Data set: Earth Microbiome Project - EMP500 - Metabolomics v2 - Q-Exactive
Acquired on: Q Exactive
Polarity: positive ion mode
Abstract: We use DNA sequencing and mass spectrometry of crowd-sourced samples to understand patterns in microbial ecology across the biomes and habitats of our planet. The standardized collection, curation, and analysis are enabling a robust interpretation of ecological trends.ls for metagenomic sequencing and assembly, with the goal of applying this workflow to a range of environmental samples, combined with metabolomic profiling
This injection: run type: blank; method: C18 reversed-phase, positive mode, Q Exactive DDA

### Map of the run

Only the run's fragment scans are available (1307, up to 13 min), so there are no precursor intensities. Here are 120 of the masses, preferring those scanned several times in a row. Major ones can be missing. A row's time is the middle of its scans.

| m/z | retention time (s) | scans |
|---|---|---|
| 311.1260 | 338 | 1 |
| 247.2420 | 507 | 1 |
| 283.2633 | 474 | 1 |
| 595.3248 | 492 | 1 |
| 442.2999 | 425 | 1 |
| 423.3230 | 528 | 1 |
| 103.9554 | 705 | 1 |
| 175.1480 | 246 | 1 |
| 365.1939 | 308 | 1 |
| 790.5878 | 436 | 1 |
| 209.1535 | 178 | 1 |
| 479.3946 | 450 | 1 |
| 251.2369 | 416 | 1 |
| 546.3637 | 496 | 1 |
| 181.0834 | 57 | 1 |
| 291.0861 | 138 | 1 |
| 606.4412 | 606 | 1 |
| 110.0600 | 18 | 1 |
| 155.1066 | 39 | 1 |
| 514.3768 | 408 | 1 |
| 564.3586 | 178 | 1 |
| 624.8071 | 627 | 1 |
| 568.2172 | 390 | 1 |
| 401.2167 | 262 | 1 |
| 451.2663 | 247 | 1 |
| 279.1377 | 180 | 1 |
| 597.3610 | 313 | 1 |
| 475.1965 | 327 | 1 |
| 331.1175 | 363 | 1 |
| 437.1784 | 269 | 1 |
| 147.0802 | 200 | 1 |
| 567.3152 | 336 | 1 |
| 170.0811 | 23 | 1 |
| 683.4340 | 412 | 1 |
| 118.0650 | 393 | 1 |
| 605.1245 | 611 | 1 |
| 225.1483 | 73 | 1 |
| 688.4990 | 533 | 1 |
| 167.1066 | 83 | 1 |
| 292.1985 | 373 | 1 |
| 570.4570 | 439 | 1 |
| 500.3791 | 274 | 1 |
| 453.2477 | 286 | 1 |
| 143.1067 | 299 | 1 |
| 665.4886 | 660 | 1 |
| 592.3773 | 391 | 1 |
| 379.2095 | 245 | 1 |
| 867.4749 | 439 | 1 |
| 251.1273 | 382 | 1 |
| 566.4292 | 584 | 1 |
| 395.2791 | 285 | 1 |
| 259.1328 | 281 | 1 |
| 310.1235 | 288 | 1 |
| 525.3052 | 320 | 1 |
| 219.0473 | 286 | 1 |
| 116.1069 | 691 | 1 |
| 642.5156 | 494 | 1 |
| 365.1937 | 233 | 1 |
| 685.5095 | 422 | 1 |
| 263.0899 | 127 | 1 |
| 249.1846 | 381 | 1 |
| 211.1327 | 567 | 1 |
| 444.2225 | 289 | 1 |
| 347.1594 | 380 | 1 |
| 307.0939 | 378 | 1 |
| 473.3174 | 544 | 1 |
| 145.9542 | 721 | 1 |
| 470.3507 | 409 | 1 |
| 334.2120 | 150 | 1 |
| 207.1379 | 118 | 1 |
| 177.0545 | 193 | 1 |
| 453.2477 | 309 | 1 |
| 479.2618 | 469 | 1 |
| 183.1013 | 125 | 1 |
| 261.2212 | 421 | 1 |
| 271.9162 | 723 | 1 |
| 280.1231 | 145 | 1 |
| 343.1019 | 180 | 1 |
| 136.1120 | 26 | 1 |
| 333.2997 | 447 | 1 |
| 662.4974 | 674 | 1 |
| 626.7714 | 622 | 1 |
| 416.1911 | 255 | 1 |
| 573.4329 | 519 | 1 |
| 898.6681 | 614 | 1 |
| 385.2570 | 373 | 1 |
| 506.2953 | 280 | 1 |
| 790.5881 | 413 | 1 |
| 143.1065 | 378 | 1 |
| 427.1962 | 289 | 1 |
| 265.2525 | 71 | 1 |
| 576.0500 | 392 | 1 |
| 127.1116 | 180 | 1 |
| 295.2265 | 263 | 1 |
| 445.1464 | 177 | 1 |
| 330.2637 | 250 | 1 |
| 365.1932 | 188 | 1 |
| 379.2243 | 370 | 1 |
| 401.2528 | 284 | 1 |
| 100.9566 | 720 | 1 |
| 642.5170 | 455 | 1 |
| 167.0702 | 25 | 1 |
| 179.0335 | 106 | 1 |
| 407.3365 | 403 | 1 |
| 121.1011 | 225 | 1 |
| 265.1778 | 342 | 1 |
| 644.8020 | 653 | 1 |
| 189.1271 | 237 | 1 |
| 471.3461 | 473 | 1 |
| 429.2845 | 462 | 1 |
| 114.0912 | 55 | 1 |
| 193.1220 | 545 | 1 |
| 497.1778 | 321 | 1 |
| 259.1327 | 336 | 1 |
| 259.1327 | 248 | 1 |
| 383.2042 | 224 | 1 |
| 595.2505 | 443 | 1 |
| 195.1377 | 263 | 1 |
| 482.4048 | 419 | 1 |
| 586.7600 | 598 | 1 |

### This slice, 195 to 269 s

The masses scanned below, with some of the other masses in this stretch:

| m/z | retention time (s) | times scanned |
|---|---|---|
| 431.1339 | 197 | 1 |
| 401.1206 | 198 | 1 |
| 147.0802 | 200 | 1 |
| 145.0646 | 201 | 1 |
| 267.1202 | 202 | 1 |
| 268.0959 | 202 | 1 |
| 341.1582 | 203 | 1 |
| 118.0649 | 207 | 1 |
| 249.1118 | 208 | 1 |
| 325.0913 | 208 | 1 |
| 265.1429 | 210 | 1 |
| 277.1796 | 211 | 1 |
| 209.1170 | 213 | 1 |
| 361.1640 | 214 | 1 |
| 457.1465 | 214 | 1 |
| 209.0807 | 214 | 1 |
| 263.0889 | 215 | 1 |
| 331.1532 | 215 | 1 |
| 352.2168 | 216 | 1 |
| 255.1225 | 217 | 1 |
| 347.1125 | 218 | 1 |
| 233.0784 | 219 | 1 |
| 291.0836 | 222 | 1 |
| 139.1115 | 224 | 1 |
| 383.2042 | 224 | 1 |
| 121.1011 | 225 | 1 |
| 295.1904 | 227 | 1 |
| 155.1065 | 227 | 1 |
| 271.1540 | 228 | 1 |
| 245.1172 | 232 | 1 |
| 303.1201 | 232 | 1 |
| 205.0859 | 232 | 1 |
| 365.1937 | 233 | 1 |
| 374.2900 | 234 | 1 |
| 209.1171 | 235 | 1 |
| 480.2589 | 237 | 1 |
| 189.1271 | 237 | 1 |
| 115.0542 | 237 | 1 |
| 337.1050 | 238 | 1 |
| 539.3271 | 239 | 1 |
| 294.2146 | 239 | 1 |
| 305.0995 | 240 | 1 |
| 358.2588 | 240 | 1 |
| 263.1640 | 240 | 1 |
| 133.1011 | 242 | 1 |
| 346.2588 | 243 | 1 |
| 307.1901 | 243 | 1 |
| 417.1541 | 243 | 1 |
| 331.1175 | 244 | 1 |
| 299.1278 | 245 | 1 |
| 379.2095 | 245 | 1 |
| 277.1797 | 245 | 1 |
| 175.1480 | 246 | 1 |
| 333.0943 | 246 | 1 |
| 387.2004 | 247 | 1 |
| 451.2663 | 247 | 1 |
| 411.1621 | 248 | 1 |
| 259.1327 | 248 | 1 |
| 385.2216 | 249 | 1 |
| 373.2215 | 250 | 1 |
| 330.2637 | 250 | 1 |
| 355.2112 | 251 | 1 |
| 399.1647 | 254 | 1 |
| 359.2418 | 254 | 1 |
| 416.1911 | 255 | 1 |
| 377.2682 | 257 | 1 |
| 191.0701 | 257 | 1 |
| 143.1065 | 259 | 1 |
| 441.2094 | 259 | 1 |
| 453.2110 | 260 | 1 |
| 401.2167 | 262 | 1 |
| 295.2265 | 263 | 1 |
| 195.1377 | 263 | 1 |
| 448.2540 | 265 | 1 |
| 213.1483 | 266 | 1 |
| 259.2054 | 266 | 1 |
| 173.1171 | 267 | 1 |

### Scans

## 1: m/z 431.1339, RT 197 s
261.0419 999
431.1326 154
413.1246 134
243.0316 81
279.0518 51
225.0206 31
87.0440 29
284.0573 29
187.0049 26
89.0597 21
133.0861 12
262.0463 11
Ion formula C22H23O9+; adduct and structure open. A better scan would help confirm this.

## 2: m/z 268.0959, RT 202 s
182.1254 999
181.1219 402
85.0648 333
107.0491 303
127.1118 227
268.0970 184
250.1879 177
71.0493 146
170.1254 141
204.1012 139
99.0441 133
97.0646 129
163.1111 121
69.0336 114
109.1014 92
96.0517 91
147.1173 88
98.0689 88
By mass alone: 127.1118 C8H15O+, 109.1014 C8H13+, 107.0491 C7H7O+, 99.0441 C5H7O2+, 97.0646 C6H9O+, 85.0648 C5H9O+, 71.0493 C4H7O+, 69.0336 C4H5O+.

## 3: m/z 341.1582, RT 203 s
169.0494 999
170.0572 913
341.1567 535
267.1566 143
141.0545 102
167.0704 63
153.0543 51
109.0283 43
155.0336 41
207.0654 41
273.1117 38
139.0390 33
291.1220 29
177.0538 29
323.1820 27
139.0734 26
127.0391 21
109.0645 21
By mass alone: 169.0494 C8H9O4+, 167.0704 C9H11O3+, 153.0543 C8H9O3+, 141.0545 C7H9O3+. Tentative formulas, best first: C11H26N4O6P+ 0.18; C17H25O7+ 0.12.

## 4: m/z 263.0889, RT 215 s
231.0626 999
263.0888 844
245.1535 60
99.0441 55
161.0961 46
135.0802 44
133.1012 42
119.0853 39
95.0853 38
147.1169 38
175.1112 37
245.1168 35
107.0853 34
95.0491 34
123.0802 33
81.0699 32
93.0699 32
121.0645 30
Ion C12H16NaO5+, likely [M+Na]+ of C12H16O5; structure open.
Fragment ions: 99.0441: C5H7O2+; 133.1012: C10H13+; 135.0802: C9H11O+; 161.0961: C11H13O+; 231.0626: C11H12NaO4+ (loss of CH4O); 263.0888: C12H16NaO5+ precursor

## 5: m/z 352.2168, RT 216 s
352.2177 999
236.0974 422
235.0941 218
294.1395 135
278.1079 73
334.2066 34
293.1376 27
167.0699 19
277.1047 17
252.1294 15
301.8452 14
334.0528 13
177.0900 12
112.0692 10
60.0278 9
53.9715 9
Ion formula probably C18H32NaO5+. What was isolated is the M+1 isotope of that ion.

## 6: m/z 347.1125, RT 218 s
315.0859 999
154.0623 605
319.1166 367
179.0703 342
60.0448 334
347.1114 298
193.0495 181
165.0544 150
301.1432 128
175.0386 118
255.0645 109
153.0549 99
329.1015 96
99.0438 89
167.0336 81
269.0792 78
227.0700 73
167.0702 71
Ion C18H19O7+, likely [M+H]+ of C18H18O7; structure open.
Fragment ions: 99.0438: C5H7O2+; 153.0549: C8H9O3+; 154.0623: C8H10O3+•; 165.0544: C9H9O3+; 167.0336: C8H7O4+; 167.0702: C9H11O3+; 175.0386: C10H7O3+; 179.0703: C10H11O3+; 193.0495: C10H9O4+; 227.0700: C14H11O3+; 255.0645: C15H11O4+ (loss of C3H8O3); 315.0859: C17H15O6+ (loss of CH4O); 319.1166: C17H19O6+ (loss of CO); 329.1015: C18H17O6+ (loss of H2O); 347.1114: C18H19O7+ precursor

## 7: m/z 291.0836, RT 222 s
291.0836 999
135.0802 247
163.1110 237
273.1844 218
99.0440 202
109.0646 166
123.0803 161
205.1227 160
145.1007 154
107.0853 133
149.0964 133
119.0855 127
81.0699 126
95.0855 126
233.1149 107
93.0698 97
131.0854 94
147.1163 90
Ion formula probably C13H16NaO6+. This ion alone may not settle the call.
Fragment ions: 81.0699: C6H9+; 93.0698: C7H9+; 95.0855: C7H11+; 99.0440: C5H7O2+; 107.0853: C8H11+; 109.0646: C7H9O+; 119.0855: C9H11+; 123.0803: C8H11O+; 131.0854: C10H11+; 135.0802: C9H11O+; 145.1007: C11H13+; 149.0964: C10H13O+; 163.1110: C11H15O+; 291.0836: C13H16NaO6+ precursor

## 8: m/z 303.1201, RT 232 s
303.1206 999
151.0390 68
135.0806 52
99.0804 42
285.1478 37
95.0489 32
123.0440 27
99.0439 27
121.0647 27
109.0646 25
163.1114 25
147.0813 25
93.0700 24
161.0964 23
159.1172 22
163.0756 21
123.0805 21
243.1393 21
Ion formula probably C15H20NaO5+.
Fragment ions: 93.0700: C7H9+; 95.0489: C6H7O+; 99.0439: C5H7O2+; 99.0804: C6H11O+; 109.0646: C7H9O+; 121.0647: C8H9O+; 123.0440: C7H7O2+; 123.0805: C8H11O+; 135.0806: C9H11O+; 147.0813: C10H11O+; 151.0390: C8H7O3+; 159.1172: C12H15+; 161.0964: C11H13O+; 163.0756: C10H11O2+; 163.1114: C11H15O+; 303.1206: C15H20NaO5+ precursor
Possible structures for C15H20O5 [M+Na]+ (probability): diethyl 2-[(4-methoxyphenyl)methyl]propanedioate, CCOC(=O)C(Cc1ccc(OC)cc1)C(=O)OCC: 20%; none of these: 80%

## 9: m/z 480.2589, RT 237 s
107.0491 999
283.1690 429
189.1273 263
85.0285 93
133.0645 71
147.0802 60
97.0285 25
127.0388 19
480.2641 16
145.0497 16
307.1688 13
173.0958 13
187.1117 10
Neutral formula C25H34O8 ([M+NH4]+); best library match 2-[1,7-bis(4-hydroxyphenyl)heptan-3-yloxy]-6-(hydroxymethyl)oxane-3,4,5-triol, SMILES Oc1ccc(CCCCC(CCc2ccc(O)cc2)OC2OC(CO)C(O)C(O)C2O)cc1. Isomers are not excluded. Belongs to Diarylheptanoids.
Fragment ions: 85.0285: C4H5O2+; 107.0491: C7H7O+; 133.0645: C9H9O+; 147.0802: C10H11O+; 189.1273: C13H17O+; 283.1690: C19H23O2+; 480.2641: C25H38NO8+ precursor

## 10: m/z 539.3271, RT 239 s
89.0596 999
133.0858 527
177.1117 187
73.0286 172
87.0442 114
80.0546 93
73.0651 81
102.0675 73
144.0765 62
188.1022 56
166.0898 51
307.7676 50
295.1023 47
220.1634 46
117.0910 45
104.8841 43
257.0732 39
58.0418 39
By mass alone: 144.0765 C5H10N3O2+, 133.0858 C6H13O3+, 89.0596 C4H9O2+, 87.0442 C4H7O2+, 73.0651 C4H9O+, 73.0286 C3H5O2+. Possible markers: 133.0858 (polyethylene glycol unit), 89.0596 (polyethylene glycol unit).

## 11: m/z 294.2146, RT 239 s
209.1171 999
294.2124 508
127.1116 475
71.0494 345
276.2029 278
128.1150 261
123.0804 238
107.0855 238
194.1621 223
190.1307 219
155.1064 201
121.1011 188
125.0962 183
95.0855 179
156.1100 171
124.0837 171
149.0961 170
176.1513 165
Ion formula probably C18H29O3+. What was isolated is the M+1 isotope of that ion.

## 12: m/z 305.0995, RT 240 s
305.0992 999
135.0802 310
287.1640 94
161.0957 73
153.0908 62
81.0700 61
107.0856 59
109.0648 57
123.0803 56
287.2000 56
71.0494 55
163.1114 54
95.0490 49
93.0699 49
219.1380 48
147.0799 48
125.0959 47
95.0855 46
Ion formula C14H18NaO6+; adduct and structure open. This ion alone may not settle the call.
Fragment ions: 71.0494: C4H7O+; 81.0700: C6H9+; 93.0699: C7H9+; 95.0490: C6H7O+; 95.0855: C7H11+; 107.0856: C8H11+; 109.0648: C7H9O+; 123.0803: C8H11O+; 125.0959: C8H13O+; 135.0802: C9H11O+; 147.0799: C10H11O+; 153.0908: C9H13O2+; 161.0957: C11H13O+; 163.1114: C11H15O+; 305.0992: C14H18NaO6+ precursor

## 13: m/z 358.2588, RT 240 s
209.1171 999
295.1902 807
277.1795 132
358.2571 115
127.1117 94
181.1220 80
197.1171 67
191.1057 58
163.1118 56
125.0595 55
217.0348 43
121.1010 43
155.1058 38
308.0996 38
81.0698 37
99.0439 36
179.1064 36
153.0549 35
Ion formula probably C19H36NO5+. A better scan would help confirm this.

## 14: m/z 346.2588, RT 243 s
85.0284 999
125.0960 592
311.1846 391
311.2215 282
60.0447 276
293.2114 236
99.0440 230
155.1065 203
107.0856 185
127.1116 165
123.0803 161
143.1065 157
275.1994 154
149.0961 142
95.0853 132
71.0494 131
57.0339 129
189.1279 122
Ion formula C18H36NO5+; adduct and structure open.
Fragment ions: 57.0339: C3H5O+; 71.0494: C4H7O+; 85.0284: C4H5O2+; 95.0853: C7H11+; 99.0440: C5H7O2+; 107.0856: C8H11+; 123.0803: C8H11O+; 125.0960: C8H13O+; 127.1116: C8H15O+; 143.1065: C8H15O2+; 149.0961: C10H13O+; 155.1065: C9H15O2+; 189.1279: C13H17O+; 275.1994: C18H27O2+; 293.2114: C18H29O3+ (loss of 2 H2O + NH3); 311.2215: C18H31O4+ (loss of H2O + NH3)

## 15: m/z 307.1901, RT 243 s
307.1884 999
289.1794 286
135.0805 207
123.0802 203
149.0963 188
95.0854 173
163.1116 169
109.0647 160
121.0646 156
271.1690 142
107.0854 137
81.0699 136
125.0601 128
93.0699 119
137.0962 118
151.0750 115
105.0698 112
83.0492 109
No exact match. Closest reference: FA 18:3;O2 ([M+H-H2O]+ 293.2111), shifted by +13.9793 (+O -H2). 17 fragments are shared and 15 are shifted. Ion formula C18H27O4+. The scaffold is a hypothesis.
Fragment ions: 81.0699: C6H9+; 83.0492: C5H7O+; 93.0699: C7H9+; 95.0854: C7H11+; 105.0698: C8H9+; 107.0854: C8H11+; 109.0647: C7H9O+; 121.0646: C8H9O+; 123.0802: C8H11O+; 125.0601: C7H9O2+; 135.0805: C9H11O+; 137.0962: C9H13O+; 149.0963: C10H13O+; 151.0750: C9H11O2+; 163.1116: C11H15O+; 289.1794: C18H25O3+ (loss of H2O); 307.1884: C18H27O4+ precursor

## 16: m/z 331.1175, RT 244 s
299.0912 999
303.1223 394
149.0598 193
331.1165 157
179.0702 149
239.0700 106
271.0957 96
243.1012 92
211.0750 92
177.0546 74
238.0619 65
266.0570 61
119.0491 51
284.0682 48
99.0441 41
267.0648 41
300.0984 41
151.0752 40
Ion C18H19O6+, likely [M+H]+ of C18H18O6; structure open.
Fragment ions: 99.0441: C5H7O2+; 119.0491: C8H7O+; 149.0598: C9H9O2+; 177.0546: C10H9O3+; 179.0702: C10H11O3+; 211.0750: C14H11O2+; 239.0700: C15H11O3+ (loss of C3H8O3); 243.1012: C15H15O3+ (loss of C3H4O3); 267.0648: C16H11O4+; 271.0957: C16H15O4+ (loss of C2H4O2); 299.0912: C17H15O5+ (loss of CH4O); 303.1223: C17H19O5+ (loss of CO); 331.1165: C18H19O6+ precursor

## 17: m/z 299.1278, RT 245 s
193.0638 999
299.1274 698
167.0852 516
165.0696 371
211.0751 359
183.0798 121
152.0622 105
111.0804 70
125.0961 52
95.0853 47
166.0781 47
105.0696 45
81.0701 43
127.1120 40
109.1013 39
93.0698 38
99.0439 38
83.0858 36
Ion formula C18H19O4+; adduct and structure open.
Fragment ions: 81.0701: C6H9+; 95.0853: C7H11+; 105.0696: C8H9+; 111.0804: C7H11O+; 125.0961: C8H13O+; 152.0622: C12H8+•; 165.0696: C13H9+; 167.0852: C13H11+; 183.0798: C13H11O+; 193.0638: C14H9O+; 211.0751: C14H11O2+ (loss of C4H8O2); 299.1274: C18H19O4+ precursor

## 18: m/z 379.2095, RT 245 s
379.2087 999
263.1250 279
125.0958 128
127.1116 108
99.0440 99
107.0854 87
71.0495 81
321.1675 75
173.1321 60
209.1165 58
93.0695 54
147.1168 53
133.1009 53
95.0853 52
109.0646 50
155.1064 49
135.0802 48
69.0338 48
By mass alone: 173.1321 C13H17+, 155.1064 C9H15O2+, 147.1168 C11H15+, 135.0802 C9H11O+, 133.1009 C10H13+, 127.1116 C8H15O+, 125.0958 C8H13O+, 109.0646 C7H9O+, 107.0854 C8H11+, 99.0440 C5H7O2+, 95.0853 C7H11+, 93.0695 C7H9+, 71.0495 C4H7O+, 69.0338 C4H5O+. Tentative formulas, best first: C19H32NaO6+ 0.21.

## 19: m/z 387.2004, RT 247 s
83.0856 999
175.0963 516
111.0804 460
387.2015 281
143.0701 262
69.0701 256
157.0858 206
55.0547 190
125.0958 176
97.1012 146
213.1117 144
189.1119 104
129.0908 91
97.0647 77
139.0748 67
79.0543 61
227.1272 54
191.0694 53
Ion formula probably C19H31O8+.
Fragment ions: 55.0547: C4H7+; 69.0701: C5H9+; 79.0543: C6H7+; 83.0856: C6H11+; 97.0647: C6H9O+; 97.1012: C7H13+; 111.0804: C7H11O+; 125.0958: C8H13O+; 129.0908: C7H13O2+; 139.0748: C8H11O2+; 143.0701: C7H11O3+; 157.0858: C8H13O3+; 175.0963: C8H15O4+; 189.1119: C9H17O4+; 191.0694: C11H11O3+; 213.1117: C11H17O4+; 227.1272: C12H19O4+; 387.2015: C19H31O8+ precursor

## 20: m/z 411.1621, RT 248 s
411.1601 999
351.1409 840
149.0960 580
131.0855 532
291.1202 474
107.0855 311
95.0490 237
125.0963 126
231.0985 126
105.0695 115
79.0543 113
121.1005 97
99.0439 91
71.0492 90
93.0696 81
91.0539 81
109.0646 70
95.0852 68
Ion C18H28NaO9+, likely [M+Na]+ of C18H28O9; structure open.
Fragment ions: 71.0492: C4H7O+; 79.0543: C6H7+; 91.0539: C7H7+; 93.0696: C7H9+; 95.0490: C6H7O+; 95.0852: C7H11+; 99.0439: C5H7O2+; 105.0695: C8H9+; 107.0855: C8H11+; 109.0646: C7H9O+; 121.1005: C9H13+; 125.0963: C8H13O+; 131.0855: C10H11+; 149.0960: C10H13O+; 231.0985: C12H16NaO3+; 291.1202: C14H20NaO5+; 351.1409: C16H24NaO7+ (loss of C2H4O2); 411.1601: C18H28NaO9+ precursor

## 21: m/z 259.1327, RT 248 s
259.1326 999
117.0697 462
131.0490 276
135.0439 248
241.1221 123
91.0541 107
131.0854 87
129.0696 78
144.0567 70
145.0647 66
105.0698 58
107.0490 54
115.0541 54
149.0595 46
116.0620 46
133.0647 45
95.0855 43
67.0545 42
Ion formula C16H19O3+; adduct and structure open.
Fragment ions: 67.0545: C5H7+; 91.0541: C7H7+; 95.0855: C7H11+; 105.0698: C8H9+; 107.0490: C7H7O+; 115.0541: C9H7+; 117.0697: C9H9+; 129.0696: C10H9+; 131.0490: C9H7O+; 131.0854: C10H11+; 133.0647: C9H9O+; 135.0439: C8H7O2+; 144.0567: C10H8O+•; 145.0647: C10H9O+; 149.0595: C9H9O2+; 241.1221: C16H17O2+ (loss of H2O); 259.1326: C16H19O3+ precursor

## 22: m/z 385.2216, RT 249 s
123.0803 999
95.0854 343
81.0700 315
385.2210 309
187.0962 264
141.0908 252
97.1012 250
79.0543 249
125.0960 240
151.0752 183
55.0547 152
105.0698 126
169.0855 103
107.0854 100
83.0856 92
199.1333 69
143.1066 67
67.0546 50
Ion formula probably C20H33O7+. This ion alone may not settle the call.
Fragment ions: 55.0547: C4H7+; 67.0546: C5H7+; 79.0543: C6H7+; 81.0700: C6H9+; 83.0856: C6H11+; 95.0854: C7H11+; 97.1012: C7H13+; 105.0698: C8H9+; 107.0854: C8H11+; 123.0803: C8H11O+; 125.0960: C8H13O+; 141.0908: C8H13O2+; 143.1066: C8H15O2+; 151.0752: C9H11O2+; 169.0855: C9H13O3+; 187.0962: C9H15O4+; 199.1333: C11H19O3+; 385.2210: C20H33O7+ precursor

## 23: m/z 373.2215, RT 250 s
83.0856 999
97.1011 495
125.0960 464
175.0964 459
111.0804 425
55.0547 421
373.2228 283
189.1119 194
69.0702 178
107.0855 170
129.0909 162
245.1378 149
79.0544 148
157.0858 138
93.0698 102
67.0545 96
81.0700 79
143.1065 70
Ion formula probably C19H33O7+.
Fragment ions: 55.0547: C4H7+; 67.0545: C5H7+; 69.0702: C5H9+; 79.0544: C6H7+; 81.0700: C6H9+; 83.0856: C6H11+; 93.0698: C7H9+; 97.1011: C7H13+; 107.0855: C8H11+; 111.0804: C7H11O+; 125.0960: C8H13O+; 129.0909: C7H13O2+; 143.1065: C8H15O2+; 157.0858: C8H13O3+; 175.0964: C8H15O4+; 189.1119: C9H17O4+; 245.1378: C12H21O5+; 373.2228: C19H33O7+ precursor

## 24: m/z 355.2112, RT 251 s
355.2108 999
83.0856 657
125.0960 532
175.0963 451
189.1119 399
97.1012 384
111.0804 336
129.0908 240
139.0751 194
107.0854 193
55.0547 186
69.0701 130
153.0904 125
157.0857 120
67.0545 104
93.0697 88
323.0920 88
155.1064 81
Ion formula probably C19H31O6+.
Fragment ions: 55.0547: C4H7+; 67.0545: C5H7+; 69.0701: C5H9+; 83.0856: C6H11+; 93.0697: C7H9+; 97.1012: C7H13+; 107.0854: C8H11+; 111.0804: C7H11O+; 125.0960: C8H13O+; 129.0908: C7H13O2+; 139.0751: C8H11O2+; 153.0904: C9H13O2+; 155.1064: C9H15O2+; 157.0857: C8H13O3+; 175.0963: C8H15O4+; 189.1119: C9H17O4+; 355.2108: C19H31O6+ precursor

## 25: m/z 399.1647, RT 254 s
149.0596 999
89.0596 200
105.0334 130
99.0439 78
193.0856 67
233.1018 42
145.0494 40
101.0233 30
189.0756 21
Ion C19H27O9+, likely [M+H]+ of C19H26O9; structure open. Class: Benzene and substituted derivatives.
Fragment ions: 89.0596: C4H9O2+; 99.0439: C5H7O2+; 105.0334: C7H5O+; 145.0494: C6H9O4+; 149.0596: C9H9O2+; 193.0856: C11H13O3+; 233.1018: C10H17O6+
Possible structures for C19H26O9 [M+H]+ (probability): O=C(O)CCC(=O)OCCOCCOCCOCCOC(=O)c1ccccc1 (in silico): 20%; none of these: 80%

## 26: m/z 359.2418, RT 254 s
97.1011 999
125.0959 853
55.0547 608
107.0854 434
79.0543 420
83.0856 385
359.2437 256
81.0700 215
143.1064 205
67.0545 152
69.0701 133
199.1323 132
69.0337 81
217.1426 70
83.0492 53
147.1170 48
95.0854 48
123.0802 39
Ion formula C19H35O6+; adduct and structure open. This ion alone may not settle the call.
Fragment ions: 55.0547: C4H7+; 67.0545: C5H7+; 69.0337: C4H5O+; 69.0701: C5H9+; 79.0543: C6H7+; 81.0700: C6H9+; 83.0492: C5H7O+; 83.0856: C6H11+; 95.0854: C7H11+; 97.1011: C7H13+; 107.0854: C8H11+; 125.0959: C8H13O+; 143.1064: C8H15O2+; 147.1170: C11H15+; 199.1323: C11H19O3+; 217.1426: C11H21O4+; 359.2437: C19H35O6+ precursor

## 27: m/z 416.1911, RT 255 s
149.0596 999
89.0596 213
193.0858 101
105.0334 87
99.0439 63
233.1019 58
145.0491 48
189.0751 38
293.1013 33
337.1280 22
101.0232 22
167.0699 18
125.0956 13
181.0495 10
Elutes with scan 25, and the two masses fit one molecule, C19H26O9, as [M+H]+ there and [M+NH4]+ here. The ion is then C19H30NO9+.
Fragment ions: 89.0596: C4H9O2+; 99.0439: C5H7O2+; 105.0334: C7H5O+; 145.0491: C6H9O4+; 149.0596: C9H9O2+; 193.0858: C11H13O3+; 233.1019: C10H17O6+
Possible structures for C19H26O9 [M+NH4]+ (probability): O=C(CCC(=O)OCCOCCOC(=O)c1ccccc1)OCCOCCO (in silico): 21%; none of these: 79%

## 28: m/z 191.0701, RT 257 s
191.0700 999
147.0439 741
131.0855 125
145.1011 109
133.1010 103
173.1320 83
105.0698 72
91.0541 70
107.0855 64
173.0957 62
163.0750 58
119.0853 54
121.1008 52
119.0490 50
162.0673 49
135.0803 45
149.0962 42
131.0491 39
Ion formula C11H11O3+; adduct and structure open.
Fragment ions: 91.0541: C7H7+; 105.0698: C8H9+ (loss of C3H2O3); 107.0855: C8H11+ (loss of C3O3); 119.0490: C8H7O+ (loss of C3H4O2); 119.0853: C9H11+ (loss of C2O3); 131.0491: C9H7O+ (loss of C2H4O2); 135.0803: C9H11O+ (loss of C2O2); 147.0439: C9H7O2+ (loss of C2H4O); 163.0750: C10H11O2+ (loss of CO); 191.0700: C11H11O3+ precursor

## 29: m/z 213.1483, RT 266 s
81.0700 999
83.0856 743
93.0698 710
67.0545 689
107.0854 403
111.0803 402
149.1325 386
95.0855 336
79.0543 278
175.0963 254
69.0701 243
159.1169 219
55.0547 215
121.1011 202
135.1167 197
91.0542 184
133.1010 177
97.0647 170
Ion formula C12H21O3+; adduct and structure open.
Fragment ions: 55.0547: C4H7+; 67.0545: C5H7+; 69.0701: C5H9+; 79.0543: C6H7+; 81.0700: C6H9+; 83.0856: C6H11+; 91.0542: C7H7+; 93.0698: C7H9+; 95.0855: C7H11+; 97.0647: C6H9O+; 107.0854: C8H11+; 111.0803: C7H11O+; 121.1011: C9H13+ (loss of C3H8O3); 133.1010: C10H13+; 135.1167: C10H15+ (loss of C2H6O3); 149.1325: C11H17+ (loss of CH2O2 + H2O); 159.1169: C12H15+ (loss of 3 H2O)

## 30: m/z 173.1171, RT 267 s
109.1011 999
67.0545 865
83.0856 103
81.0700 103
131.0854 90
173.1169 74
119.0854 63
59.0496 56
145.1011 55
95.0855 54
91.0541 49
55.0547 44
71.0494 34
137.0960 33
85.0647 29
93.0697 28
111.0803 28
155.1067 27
Ion formula C9H17O3+; adduct and structure open.
Fragment ions: 55.0547: C4H7+; 59.0496: C3H7O+; 67.0545: C5H7+; 81.0700: C6H9+ (loss of C3H8O3); 83.0856: C6H11+ (loss of C3H6O3); 91.0541: C7H7+; 95.0855: C7H11+ (loss of C2H6O3); 109.1011: C8H13+ (loss of CH2O2 + H2O); 119.0854: C9H11+ (loss of 3 H2O); 173.1169: C9H17O3+ precursor

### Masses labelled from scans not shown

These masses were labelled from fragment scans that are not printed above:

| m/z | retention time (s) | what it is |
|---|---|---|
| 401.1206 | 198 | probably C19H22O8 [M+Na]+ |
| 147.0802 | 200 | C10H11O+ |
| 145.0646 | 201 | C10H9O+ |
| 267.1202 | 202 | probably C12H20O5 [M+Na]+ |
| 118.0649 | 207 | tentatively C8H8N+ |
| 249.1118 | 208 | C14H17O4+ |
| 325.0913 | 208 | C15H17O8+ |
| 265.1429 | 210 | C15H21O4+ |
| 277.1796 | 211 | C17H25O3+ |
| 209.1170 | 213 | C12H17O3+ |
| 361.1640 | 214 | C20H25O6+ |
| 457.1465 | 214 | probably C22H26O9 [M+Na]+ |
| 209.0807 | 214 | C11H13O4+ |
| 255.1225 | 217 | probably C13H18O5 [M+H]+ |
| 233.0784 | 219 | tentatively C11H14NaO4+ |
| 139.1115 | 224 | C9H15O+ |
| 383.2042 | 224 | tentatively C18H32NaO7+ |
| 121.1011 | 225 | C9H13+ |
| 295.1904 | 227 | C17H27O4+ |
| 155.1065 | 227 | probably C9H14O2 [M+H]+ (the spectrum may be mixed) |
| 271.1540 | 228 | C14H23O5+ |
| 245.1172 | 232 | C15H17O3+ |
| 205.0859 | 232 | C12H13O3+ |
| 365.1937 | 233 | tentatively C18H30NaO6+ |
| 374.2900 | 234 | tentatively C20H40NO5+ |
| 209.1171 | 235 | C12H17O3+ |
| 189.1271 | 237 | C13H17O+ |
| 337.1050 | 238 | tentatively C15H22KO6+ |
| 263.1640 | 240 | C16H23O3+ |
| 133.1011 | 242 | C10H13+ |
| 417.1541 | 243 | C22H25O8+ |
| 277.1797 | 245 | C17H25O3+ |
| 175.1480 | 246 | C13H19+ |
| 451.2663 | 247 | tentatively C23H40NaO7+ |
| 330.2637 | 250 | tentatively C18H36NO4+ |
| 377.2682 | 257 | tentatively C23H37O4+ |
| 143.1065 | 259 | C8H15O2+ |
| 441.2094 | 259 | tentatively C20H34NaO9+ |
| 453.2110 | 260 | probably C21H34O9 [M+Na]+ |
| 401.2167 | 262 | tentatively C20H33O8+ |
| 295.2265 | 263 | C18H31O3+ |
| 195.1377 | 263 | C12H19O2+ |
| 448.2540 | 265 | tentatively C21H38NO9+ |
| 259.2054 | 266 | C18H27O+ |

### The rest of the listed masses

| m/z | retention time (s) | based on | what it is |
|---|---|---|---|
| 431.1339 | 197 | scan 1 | probably C22H23O9+ |
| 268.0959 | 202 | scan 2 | no label |
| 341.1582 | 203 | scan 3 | no label |
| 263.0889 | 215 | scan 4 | probably C12H16O5 [M+Na]+ |
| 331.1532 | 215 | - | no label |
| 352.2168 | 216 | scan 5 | perhaps an isotope peak of C18H32NaO5+ |
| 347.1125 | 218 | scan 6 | probably C18H18O7 [M+H]+ |
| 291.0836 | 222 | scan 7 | tentatively C13H16NaO6+ |
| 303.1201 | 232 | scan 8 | tentatively C15H20NaO5+ |
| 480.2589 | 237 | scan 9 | putatively 2-[1,7-bis(4-hydroxyphenyl)heptan-3-yloxy]-6-(hydroxymethyl)oxane-3,4,5-triol or an isomer, C25H34O8 [M+NH4]+ |
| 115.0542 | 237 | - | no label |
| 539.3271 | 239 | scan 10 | no label |
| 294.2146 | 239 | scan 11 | perhaps an isotope peak of C18H29O3+ |
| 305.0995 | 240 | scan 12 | probably C14H18NaO6+ |
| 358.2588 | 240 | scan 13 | tentatively C19H36NO5+ |
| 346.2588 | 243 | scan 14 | C18H36NO5+ |
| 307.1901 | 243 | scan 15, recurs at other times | C18H27O4+ (perhaps background, or a peak's tail) |
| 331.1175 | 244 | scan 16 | probably C18H18O6 [M+H]+ |
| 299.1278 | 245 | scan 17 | C18H19O4+ |
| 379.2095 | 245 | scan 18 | no label |
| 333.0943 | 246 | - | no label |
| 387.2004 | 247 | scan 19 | tentatively C19H31O8+ |
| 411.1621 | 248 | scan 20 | probably C18H28O9 [M+Na]+ |
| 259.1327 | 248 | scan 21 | C16H19O3+ |
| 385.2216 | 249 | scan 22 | tentatively C20H33O7+ |
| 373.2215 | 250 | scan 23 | tentatively C19H33O7+ |
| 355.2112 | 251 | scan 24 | tentatively C19H31O6+ |
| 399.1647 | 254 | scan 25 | probably C19H26O9 [M+H]+ |
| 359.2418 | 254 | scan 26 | probably C19H35O6+ |
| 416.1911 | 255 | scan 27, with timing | probably [M+NH4]+ of the molecule that gives 399.1647 (C19H26O9) |
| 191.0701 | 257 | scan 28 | C11H11O3+ |
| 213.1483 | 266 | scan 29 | C12H21O3+ |
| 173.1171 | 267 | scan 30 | C9H17O3+ |

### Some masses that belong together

- At 254 s, 2 masses probably come from one molecule, C19H26O9: 399.1647 [M+H]+ and 416.1911 [M+NH4]+.